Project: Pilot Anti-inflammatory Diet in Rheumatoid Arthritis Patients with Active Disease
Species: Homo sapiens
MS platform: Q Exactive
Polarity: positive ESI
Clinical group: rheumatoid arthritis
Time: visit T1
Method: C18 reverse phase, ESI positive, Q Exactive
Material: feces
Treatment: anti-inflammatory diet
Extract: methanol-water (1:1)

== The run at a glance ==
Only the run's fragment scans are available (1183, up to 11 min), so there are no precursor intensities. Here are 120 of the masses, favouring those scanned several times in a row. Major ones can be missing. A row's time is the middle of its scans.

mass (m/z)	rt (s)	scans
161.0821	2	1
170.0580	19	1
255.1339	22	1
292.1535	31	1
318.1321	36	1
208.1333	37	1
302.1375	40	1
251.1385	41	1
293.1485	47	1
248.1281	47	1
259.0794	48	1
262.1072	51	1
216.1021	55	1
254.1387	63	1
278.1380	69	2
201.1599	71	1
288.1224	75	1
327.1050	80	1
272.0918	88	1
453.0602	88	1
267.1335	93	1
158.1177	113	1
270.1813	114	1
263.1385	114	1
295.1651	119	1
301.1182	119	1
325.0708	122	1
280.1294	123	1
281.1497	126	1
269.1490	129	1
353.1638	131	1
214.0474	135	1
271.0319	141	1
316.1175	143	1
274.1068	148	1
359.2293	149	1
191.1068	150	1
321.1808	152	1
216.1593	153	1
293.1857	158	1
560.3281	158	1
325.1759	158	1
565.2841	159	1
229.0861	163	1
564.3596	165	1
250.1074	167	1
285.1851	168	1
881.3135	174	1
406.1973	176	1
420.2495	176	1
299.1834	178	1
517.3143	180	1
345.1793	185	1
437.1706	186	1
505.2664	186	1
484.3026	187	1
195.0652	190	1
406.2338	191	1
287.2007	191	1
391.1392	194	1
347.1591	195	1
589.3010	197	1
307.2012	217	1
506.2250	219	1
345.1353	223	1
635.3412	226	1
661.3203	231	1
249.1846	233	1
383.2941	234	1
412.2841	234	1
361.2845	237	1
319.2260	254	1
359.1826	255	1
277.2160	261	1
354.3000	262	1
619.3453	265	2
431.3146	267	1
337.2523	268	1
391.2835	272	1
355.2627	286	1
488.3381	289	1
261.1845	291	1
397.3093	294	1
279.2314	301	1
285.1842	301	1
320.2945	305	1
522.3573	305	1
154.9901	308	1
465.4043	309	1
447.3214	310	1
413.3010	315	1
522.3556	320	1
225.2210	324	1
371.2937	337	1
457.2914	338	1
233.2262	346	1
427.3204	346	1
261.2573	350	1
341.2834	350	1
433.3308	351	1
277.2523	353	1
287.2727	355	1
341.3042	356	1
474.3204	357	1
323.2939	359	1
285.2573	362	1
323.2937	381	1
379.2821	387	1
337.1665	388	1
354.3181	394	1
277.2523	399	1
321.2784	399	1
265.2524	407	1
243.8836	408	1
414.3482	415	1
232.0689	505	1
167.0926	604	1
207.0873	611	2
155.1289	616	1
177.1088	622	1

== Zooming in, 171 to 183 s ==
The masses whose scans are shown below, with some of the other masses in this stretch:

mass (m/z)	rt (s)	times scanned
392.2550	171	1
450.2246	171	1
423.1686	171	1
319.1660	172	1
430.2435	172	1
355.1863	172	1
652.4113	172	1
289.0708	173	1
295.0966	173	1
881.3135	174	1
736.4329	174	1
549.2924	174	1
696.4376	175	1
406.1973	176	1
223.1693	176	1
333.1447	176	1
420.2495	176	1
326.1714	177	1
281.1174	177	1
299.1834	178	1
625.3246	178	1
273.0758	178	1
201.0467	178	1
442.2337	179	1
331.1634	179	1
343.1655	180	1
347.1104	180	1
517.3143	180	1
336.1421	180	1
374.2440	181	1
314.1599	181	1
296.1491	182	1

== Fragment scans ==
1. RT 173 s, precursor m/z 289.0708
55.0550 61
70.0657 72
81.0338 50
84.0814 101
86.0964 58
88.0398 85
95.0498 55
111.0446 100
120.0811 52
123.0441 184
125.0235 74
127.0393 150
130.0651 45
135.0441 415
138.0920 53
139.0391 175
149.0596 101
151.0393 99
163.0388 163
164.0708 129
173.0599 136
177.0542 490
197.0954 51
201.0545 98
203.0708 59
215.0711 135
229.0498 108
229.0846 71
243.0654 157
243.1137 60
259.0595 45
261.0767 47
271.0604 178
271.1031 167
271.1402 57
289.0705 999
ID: Level 4: C15H12O6 | [M+H]+.
Assigned peaks:
  55.0550: C4H7+
  81.0338: C5H5O+
  95.0498: C6H7O+ (loss of C9H6O5)
  111.0446: C6H7O2+ (loss of C9H6O4)
  123.0441: C7H7O2+ (loss of C8H6O4)
  125.0235: C6H5O3+ (loss of C9H8O3)
  127.0393: C6H7O3+ (loss of C9H6O3)
  135.0441: C8H7O2+ (loss of C7H6O4)
  139.0391: C7H7O3+ (loss of C8H6O3)
  149.0596: C9H9O2+ (loss of C6H4O4)
  151.0393: C8H7O3+ (loss of C7H6O3)
  163.0388: C9H7O3+ (loss of C6H6O3)
  173.0599: C11H9O2+ (loss of C4H4O4)
  177.0542: C10H9O3+ (loss of C5H4O3)
  201.0545: C12H9O3+ (loss of C3H4O3)
  203.0708: C12H11O3+ (loss of C3H2O3)
  215.0711: C13H11O3+ (loss of C2H2O3)
  229.0498: C13H9O4+ (loss of C2H4O2)
  243.0654: C14H11O4+ (loss of CH2O2)
  259.0595: C14H11O5+ (loss of CH2O)
  261.0767: C14H13O5+ (loss of CO)
  271.0604: C15H11O5+ (loss of H2O)
  289.0705: precursor

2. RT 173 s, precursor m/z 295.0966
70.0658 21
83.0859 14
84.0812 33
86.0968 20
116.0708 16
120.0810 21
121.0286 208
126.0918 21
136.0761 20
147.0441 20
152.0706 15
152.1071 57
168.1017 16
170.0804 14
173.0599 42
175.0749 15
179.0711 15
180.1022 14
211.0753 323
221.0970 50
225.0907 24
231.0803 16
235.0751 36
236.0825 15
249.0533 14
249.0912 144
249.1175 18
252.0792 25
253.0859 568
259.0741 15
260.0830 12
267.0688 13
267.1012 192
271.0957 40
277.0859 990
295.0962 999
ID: The ion is C18H15O4+.
Assigned peaks:
  121.0286: C7H5O2+ (loss of C11H10O2)
  173.0599: C11H9O2+ (loss of C7H6O2)
  211.0753: C14H11O2+ (loss of C4H4O2)
  221.0970: C16H13O+ (loss of C2H2O3)
  249.0912: C17H13O2+ (loss of CH2O2)
  253.0859: C16H13O3+ (loss of C2H2O)
  267.1012: C17H15O3+ (loss of CO)
  277.0859: C18H13O3+ (loss of H2O)
  295.0962: precursor

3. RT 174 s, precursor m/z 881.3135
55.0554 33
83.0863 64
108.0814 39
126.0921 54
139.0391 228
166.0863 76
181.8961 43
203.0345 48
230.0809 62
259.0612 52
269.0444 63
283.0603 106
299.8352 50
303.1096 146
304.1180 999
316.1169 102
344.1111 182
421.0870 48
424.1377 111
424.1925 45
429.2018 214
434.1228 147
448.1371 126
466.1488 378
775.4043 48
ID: Small ions: 139.0391 C7H7O3+, 126.0921 C7H12NO+, 83.0863 C6H11+.

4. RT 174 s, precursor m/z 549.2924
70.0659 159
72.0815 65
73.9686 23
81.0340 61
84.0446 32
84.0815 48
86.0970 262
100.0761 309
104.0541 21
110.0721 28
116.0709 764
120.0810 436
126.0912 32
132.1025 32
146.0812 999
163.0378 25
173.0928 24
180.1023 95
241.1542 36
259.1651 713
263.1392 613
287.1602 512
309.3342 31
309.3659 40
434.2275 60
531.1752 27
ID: Likely formula C27H40N4O8 ([M+H]+, ion C27H41N4O8+).
Assigned peaks:
  70.0659: C4H8N+
  72.0815: C4H10N+
  81.0340: C5H5O+
  84.0815: C5H10N+
  86.0970: C5H12N+
  100.0761: C5H10NO+
  116.0709: C5H10NO2+
  120.0810: C8H10N+
  146.0812: C6H12NO3+
  180.1023: C10H14NO2+
  259.1651: C12H23N2O4+
  263.1392: C14H19N2O3+
  287.1602: C13H23N2O5+

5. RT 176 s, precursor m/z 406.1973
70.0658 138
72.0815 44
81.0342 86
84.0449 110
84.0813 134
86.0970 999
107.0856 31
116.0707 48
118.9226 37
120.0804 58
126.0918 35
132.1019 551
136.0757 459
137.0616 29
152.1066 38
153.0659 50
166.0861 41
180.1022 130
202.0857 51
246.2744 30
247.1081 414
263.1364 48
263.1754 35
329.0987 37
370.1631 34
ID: Small ions: 136.0757 C8H10NO+, 132.1019 C6H14NO2+, 120.0804 C8H10N+, 86.0970 C5H12N+, 84.0813 C5H10N+, 84.0449 C4H6NO+, 81.0342 C5H5O+, 70.0658 C4H8N+. Often a marker: 136.0757 (tyrosine immonium), 86.0970 (leucine or isoleucine immonium); isomers are possible. Formula candidates: C20H28N3O6+, score 0.49.

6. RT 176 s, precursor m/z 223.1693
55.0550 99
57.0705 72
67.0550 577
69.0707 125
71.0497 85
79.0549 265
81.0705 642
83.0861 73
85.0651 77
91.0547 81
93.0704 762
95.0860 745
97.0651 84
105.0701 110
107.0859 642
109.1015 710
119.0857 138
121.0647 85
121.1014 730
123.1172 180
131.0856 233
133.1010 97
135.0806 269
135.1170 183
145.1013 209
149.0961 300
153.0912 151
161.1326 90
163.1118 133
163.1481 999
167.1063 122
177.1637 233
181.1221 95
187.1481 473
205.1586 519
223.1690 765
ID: The ion is C14H23O2+.
Assigned peaks:
  55.0550: C4H7+ (loss of C10H16O2)
  57.0705: C4H9+ (loss of C10H14O2)
  67.0550: C5H7+ (loss of C9H16O2)
  69.0707: C5H9+ (loss of C9H14O2)
  71.0497: C4H7O+ (loss of C10H16O)
  79.0549: C6H7+ (loss of C8H16O2)
  81.0705: C6H9+ (loss of C8H14O2)
  83.0861: C6H11+ (loss of C8H12O2)
  85.0651: C5H9O+ (loss of C9H14O)
  91.0547: C7H7+ (loss of C7H16O2)
  93.0704: C7H9+ (loss of C7H14O2)
  95.0860: C7H11+ (loss of C7H12O2)
  97.0651: C6H9O+ (loss of C8H14O)
  105.0701: C8H9+ (loss of C6H14O2)
  107.0859: C8H11+ (loss of C6H12O2)
  109.1015: C8H13+ (loss of C6H10O2)
  119.0857: C9H11+ (loss of C5H12O2)
  121.0647: C8H9O+ (loss of C6H14O)
  121.1014: C9H13+ (loss of C5H10O2)
  123.1172: C9H15+ (loss of C5H8O2)
  133.1010: C10H13+ (loss of C4H10O2)
  135.0806: C9H11O+ (loss of C5H12O)
  135.1170: C10H15+ (loss of C4H8O2)
  145.1013: C11H13+
  149.0961: C10H13O+ (loss of C4H10O)
  153.0912: C9H13O2+ (loss of C5H10)
  161.1326: C12H17+ (loss of C2H6O2)
  163.1118: C11H15O+ (loss of C3H8O)
  163.1481: C12H19+ (loss of C2H4O2)
  167.1063: C10H15O2+ (loss of C4H8)
  177.1637: C13H21+ (loss of CH2O2)
  181.1221: C11H17O2+ (loss of C3H6)
  187.1481: C14H19+ (loss of 2 H2O)
  205.1586: C14H21O+ (loss of H2O)
  223.1690: precursor

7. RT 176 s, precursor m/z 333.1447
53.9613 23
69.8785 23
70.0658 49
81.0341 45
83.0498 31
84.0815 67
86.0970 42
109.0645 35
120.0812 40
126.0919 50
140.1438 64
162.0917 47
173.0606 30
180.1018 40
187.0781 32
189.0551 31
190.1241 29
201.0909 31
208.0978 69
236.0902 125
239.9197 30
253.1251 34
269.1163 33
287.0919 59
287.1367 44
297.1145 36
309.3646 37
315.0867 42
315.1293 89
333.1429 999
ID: Small ions: 126.0919 C7H12NO+, 120.0812 C8H10N+, 86.0970 C5H12N+, 84.0815 C5H10N+, 83.0498 C5H7O+, 81.0341 C5H5O+, 70.0658 C4H8N+. Often a marker: 120.0812 (phenylalanine immonium), 86.0970 (leucine or isoleucine immonium), 84.0815 (lysine or pipecolate immonium); isomers are possible.

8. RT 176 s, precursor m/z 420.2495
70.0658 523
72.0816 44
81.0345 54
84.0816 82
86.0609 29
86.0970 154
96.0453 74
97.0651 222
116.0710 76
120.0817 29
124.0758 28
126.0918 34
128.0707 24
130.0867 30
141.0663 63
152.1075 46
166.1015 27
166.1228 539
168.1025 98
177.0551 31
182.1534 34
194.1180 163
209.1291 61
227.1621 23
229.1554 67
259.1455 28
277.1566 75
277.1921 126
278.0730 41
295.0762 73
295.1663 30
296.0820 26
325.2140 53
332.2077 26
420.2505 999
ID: Ion formula probably C22H34N3O5+.
Assigned peaks:
  70.0658: C4H8N+
  72.0816: C4H10N+
  81.0345: C5H5O+
  84.0816: C5H10N+
  86.0609: C4H8NO+
  86.0970: C5H12N+
  96.0453: C5H6NO+
  97.0651: C6H9O+
  116.0710: C5H10NO2+
  120.0817: C8H10N+
  124.0758: C7H10NO+
  126.0918: C7H12NO+
  128.0707: C6H10NO2+
  130.0867: C6H12NO2+
  141.0663: C6H9N2O2+
  152.1075: C9H14NO+
  166.1228: C10H16NO+
  168.1025: C9H14NO2+
  177.0551: C10H9O3+
  182.1534: C11H20NO+
  194.1180: C11H16NO2+
  209.1291: C11H17N2O2+
  229.1554: C11H21N2O3+ (loss of C11H13NO2)
  259.1455: C15H19N2O2+ (loss of C7H15NO3)
  277.1921: C16H25N2O2+ (loss of C6H9NO3)
  295.1663: C15H23N2O4+ (loss of C7H11NO)
  325.2140: C17H29N2O4+ (loss of C5H5NO)
  420.2505: precursor

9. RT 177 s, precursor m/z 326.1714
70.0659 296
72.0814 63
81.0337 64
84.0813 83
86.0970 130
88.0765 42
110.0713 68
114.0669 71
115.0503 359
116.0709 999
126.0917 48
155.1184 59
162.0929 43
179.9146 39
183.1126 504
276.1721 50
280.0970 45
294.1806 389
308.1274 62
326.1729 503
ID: The ion is C15H24N3O5+. Likely class: Carboxylic acids and derivatives.
Ranked candidates:
  Glu-Val-Pro, CC(C)C(NC(=O)C(N)CCC(=O)O)C(=O)N1CCCC1C(=O)O as [M+H-H2O]+ 0.10
  CC(C)C(NC(=O)C1CCC(=O)N1)C(=O)N1CCCC1C(=O)O as [M+H]+ (in silico) 0.07
  something else 0.83
Assigned peaks:
  70.0659: C4H8N+
  72.0814: C4H10N+
  81.0337: C5H5O+
  84.0813: C5H10N+
  86.0970: C5H12N+
  88.0765: C4H10NO+
  110.0713: C5H8N3+
  114.0669: C4H8N3O+
  115.0503: C4H7N2O2+
  116.0709: C5H10NO2+
  126.0917: C7H12NO+
  155.1184: C8H15N2O+ (loss of C7H9NO4)
  183.1126: C9H15N2O2+ (loss of C6H9NO3)
  326.1729: precursor

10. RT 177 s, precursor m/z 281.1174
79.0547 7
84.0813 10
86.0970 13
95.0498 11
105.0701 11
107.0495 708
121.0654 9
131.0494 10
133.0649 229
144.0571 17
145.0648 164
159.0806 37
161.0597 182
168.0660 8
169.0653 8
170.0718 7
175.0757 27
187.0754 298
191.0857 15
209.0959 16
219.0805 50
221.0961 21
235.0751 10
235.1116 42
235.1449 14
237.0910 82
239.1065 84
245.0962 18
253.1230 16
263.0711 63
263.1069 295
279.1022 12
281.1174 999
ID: The ion is C18H17O3+.
Assigned peaks:
  107.0495: C7H7O+ (loss of C11H10O2)
  133.0649: C9H9O+ (loss of C9H8O2)
  145.0648: C10H9O+ (loss of C8H8O2)
  159.0806: C11H11O+ (loss of C7H6O2)
  161.0597: C10H9O2+ (loss of C8H8O)
  187.0754: C12H11O2+ (loss of C6H6O)
  219.0805: C16H11O+ (loss of C2H6O2)
  235.1116: C17H15O+ (loss of CH2O2)
  237.0910: C16H13O2+ (loss of C2H4O)
  239.1065: C16H15O2+ (loss of C2H2O)
  263.1069: C18H15O2+ (loss of H2O)
  281.1174: precursor

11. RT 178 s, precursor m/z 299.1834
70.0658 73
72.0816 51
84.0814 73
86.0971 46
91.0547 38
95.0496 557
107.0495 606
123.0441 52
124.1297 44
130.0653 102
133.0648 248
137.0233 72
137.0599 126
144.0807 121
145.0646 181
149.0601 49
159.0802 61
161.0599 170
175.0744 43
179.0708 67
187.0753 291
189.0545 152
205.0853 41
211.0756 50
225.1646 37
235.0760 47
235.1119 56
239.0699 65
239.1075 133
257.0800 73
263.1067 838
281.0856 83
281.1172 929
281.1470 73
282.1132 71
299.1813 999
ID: Small ions: 144.0807 C10H10N+, 130.0653 C9H8N+, 95.0496 C6H7O+, 84.0814 C5H10N+, 70.0658 C4H8N+.

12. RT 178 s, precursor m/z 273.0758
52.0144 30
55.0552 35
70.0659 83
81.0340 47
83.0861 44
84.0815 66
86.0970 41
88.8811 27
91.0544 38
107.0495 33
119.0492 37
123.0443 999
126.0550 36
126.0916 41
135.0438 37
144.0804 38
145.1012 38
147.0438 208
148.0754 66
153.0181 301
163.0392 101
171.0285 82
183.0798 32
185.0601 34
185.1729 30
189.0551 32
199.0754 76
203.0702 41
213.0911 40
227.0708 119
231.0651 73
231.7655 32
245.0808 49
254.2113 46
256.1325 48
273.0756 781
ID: Likely formula C15H12O5 ([M+H]+, ion C15H13O5+).
Ranked candidates for C15H12O5 [M+H]+:
  naringenin, O=C1CC(c2ccc(O)cc2)Oc2cc(O)cc(O)c21 0.15
  2-(3,4-dihydroxyphenyl)-2H-chromene-5,7-diol, Oc1cc(O)c2c(c1)OC(c1ccc(O)c(O)c1)C=C2 0.04
  something else 0.81
Assigned peaks:
  81.0340: C5H5O+ (loss of C10H8O4)
  123.0443: C7H7O2+ (loss of C8H6O3)
  147.0438: C9H7O2+ (loss of C6H6O3)
  153.0181: C7H5O4+ (loss of C8H8O)
  163.0392: C9H7O3+ (loss of C6H6O2)
  171.0285: C7H7O5+ (loss of C8H6)
  199.0754: C13H11O2+ (loss of C2H2O3)
  203.0702: C12H11O3+ (loss of C3H2O2)
  227.0708: C14H11O3+ (loss of CH2O2)
  231.0651: C13H11O4+ (loss of C2H2O)
  245.0808: C14H13O4+ (loss of CO)
  273.0756: precursor

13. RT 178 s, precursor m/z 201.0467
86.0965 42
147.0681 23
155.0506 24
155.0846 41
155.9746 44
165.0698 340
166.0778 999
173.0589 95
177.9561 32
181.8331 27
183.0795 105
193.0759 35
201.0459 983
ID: Ion formula probably C13H10Cl+. This spectrum alone may not be enough to confirm it.
Ranked candidates for C13H11ClO [M+H-H2O]+:
  4-Chlorobenzhydrol, OC(c1ccccc1)c1ccc(Cl)cc1 0.39
  something else 0.61
Assigned peaks:
  165.0698: C13H9+ (loss of HCl)
  166.0778: C13H10+•
  201.0459: precursor

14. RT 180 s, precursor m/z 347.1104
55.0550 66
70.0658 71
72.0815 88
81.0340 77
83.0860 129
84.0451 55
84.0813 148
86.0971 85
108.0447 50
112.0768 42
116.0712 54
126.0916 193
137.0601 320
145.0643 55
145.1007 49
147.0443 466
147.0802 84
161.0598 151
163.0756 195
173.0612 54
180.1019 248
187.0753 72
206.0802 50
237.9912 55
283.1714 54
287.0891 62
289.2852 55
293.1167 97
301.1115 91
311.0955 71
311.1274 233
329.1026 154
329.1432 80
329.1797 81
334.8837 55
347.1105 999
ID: Precursor loses C2H4O2 to 287.0891. Small ions: 137.0601 C8H9O2+, 126.0916 C7H12NO+, 116.0712 C5H10NO2+, 108.0447 C6H6NO+, 86.0971 C5H12N+, 84.0813 C5H10N+, 84.0451 C4H6NO+, 83.0860 C6H11+, 81.0340 C5H5O+, 72.0815 C4H10N+, 70.0658 C4H8N+. Often a marker: 86.0971 (leucine or isoleucine immonium), 84.0813 (lysine or pipecolate immonium), 70.0658 (proline immonium); isomers are possible.

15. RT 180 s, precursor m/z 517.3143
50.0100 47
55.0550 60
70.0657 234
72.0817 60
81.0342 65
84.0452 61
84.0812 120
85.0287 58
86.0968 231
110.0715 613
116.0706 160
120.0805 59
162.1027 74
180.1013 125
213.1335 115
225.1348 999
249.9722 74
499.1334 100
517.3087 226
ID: Small ions: 162.1027 C9H12N3+, 120.0805 C8H10N+, 116.0706 C5H10NO2+, 110.0715 C5H8N3+, 86.0968 C5H12N+, 85.0287 C4H5O2+, 84.0812 C5H10N+, 81.0342 C5H5O+, 70.0657 C4H8N+. Often a marker: 110.0715 (histidine immonium), 86.0968 (leucine or isoleucine immonium), 70.0657 (proline immonium); isomers are possible.

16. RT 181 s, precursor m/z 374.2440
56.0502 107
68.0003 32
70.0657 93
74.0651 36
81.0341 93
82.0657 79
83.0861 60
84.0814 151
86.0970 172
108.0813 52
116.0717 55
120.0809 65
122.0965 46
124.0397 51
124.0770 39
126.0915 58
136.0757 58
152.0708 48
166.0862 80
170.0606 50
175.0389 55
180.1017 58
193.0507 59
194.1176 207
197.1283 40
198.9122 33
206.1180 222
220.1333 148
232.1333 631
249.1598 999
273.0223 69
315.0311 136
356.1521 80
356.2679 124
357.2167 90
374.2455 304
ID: Likely formula C21H31N3O3 ([M+H]+, ion C21H32N3O3+).
Assigned peaks:
  56.0502: C3H6N+
  70.0657: C4H8N+
  81.0341: C5H5O+
  82.0657: C5H8N+
  83.0861: C6H11+
  84.0814: C5H10N+
  86.0970: C5H12N+
  108.0813: C7H10N+
  116.0717: C5H10NO2+
  120.0809: C8H10N+
  122.0965: C8H12N+
  124.0397: C6H6NO2+
  126.0915: C7H12NO+
  136.0757: C8H10NO+
  152.0708: C8H10NO2+
  166.0862: C9H12NO2+
  170.0606: C11H8NO+
  175.0389: C10H7O3+ (loss of C11H25N3)
  180.1017: C10H14NO2+ (loss of C11H18N2O)
  194.1176: C11H16NO2+ (loss of C10H16N2O)
  206.1180: C12H16NO2+ (loss of C9H16N2O)
  220.1333: C13H18NO2+ (loss of C8H14N2O)
  232.1333: C14H18NO2+ (loss of C7H14N2O)
  249.1598: C14H21N2O2+ (loss of C7H11NO)
  357.2167: C21H29N2O3+ (loss of NH3)
  374.2455: precursor

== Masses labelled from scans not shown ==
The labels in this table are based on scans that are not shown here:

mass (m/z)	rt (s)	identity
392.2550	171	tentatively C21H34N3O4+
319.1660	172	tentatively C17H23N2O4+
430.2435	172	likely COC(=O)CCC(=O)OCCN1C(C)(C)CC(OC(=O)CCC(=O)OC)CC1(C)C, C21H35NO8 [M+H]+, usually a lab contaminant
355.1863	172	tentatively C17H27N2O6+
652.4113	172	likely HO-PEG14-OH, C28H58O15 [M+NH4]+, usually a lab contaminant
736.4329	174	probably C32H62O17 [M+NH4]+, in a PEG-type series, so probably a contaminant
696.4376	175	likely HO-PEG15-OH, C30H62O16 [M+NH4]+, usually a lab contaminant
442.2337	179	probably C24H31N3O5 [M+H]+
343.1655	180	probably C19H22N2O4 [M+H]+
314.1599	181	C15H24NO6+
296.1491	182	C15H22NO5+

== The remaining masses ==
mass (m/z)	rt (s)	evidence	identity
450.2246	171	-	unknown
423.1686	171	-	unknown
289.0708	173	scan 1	probably C15H12O6 [M+H]+
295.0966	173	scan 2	C18H15O4+
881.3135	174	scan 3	unknown
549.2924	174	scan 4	probably C27H40N4O8 [M+H]+
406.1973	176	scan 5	unknown
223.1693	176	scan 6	C14H23O2+
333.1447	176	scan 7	unknown
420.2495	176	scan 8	tentatively C22H34N3O5+
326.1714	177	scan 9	C15H24N3O5+
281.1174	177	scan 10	C18H17O3+
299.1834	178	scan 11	unknown
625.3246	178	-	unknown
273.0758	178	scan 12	probably C15H12O5 [M+H]+
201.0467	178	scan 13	tentatively C13H10Cl+
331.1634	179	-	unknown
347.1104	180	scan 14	unknown
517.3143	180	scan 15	unknown
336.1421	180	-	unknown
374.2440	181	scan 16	probably C21H31N3O3 [M+H]+